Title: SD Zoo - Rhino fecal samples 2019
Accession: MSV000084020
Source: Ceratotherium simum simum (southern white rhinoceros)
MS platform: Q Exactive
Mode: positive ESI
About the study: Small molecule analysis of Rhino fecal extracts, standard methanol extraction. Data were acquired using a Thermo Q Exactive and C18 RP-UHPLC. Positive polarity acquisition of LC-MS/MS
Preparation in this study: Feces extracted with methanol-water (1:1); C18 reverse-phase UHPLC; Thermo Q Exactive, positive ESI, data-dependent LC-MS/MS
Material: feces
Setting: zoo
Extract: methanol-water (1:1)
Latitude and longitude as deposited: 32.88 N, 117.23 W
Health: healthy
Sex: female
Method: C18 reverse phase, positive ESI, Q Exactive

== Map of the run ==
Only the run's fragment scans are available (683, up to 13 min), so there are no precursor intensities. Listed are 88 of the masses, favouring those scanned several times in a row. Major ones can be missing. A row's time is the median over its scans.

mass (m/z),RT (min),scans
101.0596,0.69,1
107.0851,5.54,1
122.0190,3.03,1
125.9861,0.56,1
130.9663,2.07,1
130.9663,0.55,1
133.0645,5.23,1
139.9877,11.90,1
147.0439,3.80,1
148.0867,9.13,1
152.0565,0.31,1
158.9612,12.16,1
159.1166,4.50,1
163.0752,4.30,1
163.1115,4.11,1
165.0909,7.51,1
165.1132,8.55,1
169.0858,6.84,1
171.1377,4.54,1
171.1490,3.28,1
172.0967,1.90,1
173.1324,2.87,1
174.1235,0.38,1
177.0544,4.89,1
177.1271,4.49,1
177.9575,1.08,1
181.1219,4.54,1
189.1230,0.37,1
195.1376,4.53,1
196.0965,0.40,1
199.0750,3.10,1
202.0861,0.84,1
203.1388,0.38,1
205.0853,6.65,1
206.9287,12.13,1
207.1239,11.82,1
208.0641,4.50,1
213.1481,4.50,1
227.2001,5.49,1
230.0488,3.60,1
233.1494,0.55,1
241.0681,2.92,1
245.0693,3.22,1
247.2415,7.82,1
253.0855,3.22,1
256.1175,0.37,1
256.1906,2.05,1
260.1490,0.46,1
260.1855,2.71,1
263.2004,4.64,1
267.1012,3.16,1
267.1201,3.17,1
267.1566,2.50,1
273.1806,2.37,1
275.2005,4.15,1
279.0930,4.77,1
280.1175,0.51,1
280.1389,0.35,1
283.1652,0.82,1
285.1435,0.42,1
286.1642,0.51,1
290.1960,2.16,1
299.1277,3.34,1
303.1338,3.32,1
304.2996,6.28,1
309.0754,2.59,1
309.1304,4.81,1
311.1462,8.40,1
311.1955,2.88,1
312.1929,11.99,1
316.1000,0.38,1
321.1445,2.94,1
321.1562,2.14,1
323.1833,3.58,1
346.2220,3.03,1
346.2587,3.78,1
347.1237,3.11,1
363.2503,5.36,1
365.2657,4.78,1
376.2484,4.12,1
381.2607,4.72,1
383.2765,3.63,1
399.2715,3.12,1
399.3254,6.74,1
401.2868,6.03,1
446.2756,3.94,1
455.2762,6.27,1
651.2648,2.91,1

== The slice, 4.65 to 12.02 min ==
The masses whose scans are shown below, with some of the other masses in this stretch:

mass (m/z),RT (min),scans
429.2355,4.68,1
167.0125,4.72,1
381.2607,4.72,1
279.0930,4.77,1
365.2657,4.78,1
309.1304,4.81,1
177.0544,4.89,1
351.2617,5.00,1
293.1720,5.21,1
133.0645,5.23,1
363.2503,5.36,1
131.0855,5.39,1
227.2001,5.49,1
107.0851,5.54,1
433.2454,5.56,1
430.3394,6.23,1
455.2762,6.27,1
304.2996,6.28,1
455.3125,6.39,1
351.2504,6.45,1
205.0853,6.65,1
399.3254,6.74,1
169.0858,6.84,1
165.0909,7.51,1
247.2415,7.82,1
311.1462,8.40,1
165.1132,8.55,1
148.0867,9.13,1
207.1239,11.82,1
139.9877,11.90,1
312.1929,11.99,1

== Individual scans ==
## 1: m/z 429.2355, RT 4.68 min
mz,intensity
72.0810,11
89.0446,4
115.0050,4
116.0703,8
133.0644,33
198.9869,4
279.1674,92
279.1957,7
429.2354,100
Low-mass fragments fit 133.0644 C9H9O+, 116.0703 C5H10NO2+, 72.0810 C4H10N+.

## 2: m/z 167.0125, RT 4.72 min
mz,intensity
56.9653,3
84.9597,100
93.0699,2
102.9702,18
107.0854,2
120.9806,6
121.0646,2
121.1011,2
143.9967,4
Likely inorganic or metal-containing ion. Estimated probability 0.80.

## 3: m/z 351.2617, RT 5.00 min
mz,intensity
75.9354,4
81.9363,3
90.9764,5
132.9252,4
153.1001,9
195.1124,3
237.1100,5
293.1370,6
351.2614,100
Ion formula C18H36N2NaO3+; adduct and structure open. This ion alone may not settle the call.

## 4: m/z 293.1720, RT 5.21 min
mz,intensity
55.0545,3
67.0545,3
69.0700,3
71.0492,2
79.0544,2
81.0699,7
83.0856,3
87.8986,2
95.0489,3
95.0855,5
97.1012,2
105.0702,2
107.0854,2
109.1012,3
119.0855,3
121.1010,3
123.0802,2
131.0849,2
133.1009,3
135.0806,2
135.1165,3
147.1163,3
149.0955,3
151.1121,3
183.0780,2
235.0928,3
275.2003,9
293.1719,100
C15H26NaO4+; most likely C15H26O4 as [M+Na]+. No structure assigned. Estimated probability 0.72.
Annotated peaks: 55.0545: C4H7+ | 67.0545: C5H7+ | 69.0700: C5H9+ | 71.0492: C4H7O+ | 79.0544: C6H7+ | 81.0699: C6H9+ | 83.0856: C6H11+ | 95.0489: C6H7O+ | 95.0855: C7H11+ | 97.1012: C7H13+ | 105.0702: C8H9+ | 107.0854: C8H11+ | 109.1012: C8H13+ | 119.0855: C9H11+ | 121.1010: C9H13+ | 123.0802: C8H11O+ | 131.0849: C10H11+ | 133.1009: C10H13+ | 135.0806: C9H11O+ | 135.1165: C10H15+ | 147.1163: C11H15+ | 149.0955: C10H13O+ | 151.1121: C10H15O+ | 293.1719: C15H26NaO4+ precursor

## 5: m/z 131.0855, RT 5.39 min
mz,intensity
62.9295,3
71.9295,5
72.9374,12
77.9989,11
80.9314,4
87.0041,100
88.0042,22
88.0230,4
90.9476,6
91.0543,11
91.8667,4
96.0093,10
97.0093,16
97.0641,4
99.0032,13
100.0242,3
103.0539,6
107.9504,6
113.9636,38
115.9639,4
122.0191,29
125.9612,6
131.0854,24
Best ion formula, uncertain: C10H11+. Some main peaks are unassigned, so the spectrum may be mixed.

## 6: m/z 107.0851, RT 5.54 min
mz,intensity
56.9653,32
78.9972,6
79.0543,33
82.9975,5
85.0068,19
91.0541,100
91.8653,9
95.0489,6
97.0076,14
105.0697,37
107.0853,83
Ion formula C8H11+; adduct and structure open. A better scan would help confirm this. Estimated probability 0.97.
Annotated peaks: 79.0543: C6H7+ | 91.0541: C7H7+ | 107.0853: C8H11+ precursor

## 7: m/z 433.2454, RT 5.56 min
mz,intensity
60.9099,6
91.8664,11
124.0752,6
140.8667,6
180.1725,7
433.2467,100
Best ion formula, uncertain: C23H29N8O+.

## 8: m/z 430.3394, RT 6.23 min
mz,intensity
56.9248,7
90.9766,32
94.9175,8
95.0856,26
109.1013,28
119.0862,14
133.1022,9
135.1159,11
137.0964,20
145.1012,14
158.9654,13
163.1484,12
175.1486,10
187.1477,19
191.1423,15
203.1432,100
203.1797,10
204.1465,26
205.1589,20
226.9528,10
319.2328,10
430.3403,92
Low-mass fragments fit 163.1484 C12H19+, 145.1012 C11H13+, 137.0964 C9H13O+, 109.1013 C8H13+, 95.0856 C7H11+.

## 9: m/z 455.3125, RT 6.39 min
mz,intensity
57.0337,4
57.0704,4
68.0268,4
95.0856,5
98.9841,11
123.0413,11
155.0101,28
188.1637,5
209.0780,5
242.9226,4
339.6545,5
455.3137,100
C27H44NaO4+; most likely C27H44O4 as [M+Na]+. No structure assigned. This ion alone may not settle the call. Estimated probability 0.88.
Annotated peaks: 57.0337: C3H5O+ | 57.0704: C4H9+ | 95.0856: C7H11+ | 123.0413: C5H8NaO2+ | 209.0780: C9H14NaO4+ | 455.3137: C27H44NaO4+ precursor

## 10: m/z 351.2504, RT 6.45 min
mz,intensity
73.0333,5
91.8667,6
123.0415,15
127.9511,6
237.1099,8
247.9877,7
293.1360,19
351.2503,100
Best ion formula, uncertain: C19H36NaO4+.

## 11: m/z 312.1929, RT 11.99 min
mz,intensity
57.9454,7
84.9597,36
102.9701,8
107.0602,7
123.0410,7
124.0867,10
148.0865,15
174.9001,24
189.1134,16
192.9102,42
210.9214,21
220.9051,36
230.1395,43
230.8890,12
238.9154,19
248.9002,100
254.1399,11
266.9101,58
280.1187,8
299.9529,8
Low-mass fragments fit 148.0865 C8H10N3+, 124.0867 C6H10N3+, 107.0602 C6H7N2+.

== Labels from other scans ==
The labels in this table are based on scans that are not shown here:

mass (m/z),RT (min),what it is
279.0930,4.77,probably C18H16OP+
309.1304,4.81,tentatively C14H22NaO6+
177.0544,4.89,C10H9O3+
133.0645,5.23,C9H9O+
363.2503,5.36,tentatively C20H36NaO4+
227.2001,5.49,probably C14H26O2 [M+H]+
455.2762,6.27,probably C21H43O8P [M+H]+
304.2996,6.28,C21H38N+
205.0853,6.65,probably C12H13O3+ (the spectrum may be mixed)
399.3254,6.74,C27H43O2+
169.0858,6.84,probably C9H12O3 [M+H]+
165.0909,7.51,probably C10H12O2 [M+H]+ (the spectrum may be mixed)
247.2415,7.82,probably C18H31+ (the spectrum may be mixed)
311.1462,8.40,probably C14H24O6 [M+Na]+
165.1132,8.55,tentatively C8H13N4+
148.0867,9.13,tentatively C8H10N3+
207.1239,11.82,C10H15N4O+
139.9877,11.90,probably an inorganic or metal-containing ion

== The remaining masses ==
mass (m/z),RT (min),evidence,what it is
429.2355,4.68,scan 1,unknown
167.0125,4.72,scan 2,probably an inorganic or metal-containing ion
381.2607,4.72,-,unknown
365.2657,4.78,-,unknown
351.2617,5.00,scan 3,probably C18H36N2NaO3+
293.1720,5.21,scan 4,probably C15H26O4 [M+Na]+
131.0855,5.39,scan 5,tentatively C10H11+ (the spectrum may be mixed)
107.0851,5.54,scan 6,probably C8H11+
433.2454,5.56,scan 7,tentatively C23H29N8O+
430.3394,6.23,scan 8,unknown
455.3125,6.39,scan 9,probably C27H44O4 [M+Na]+
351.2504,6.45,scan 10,tentatively C19H36NaO4+
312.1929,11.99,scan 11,unknown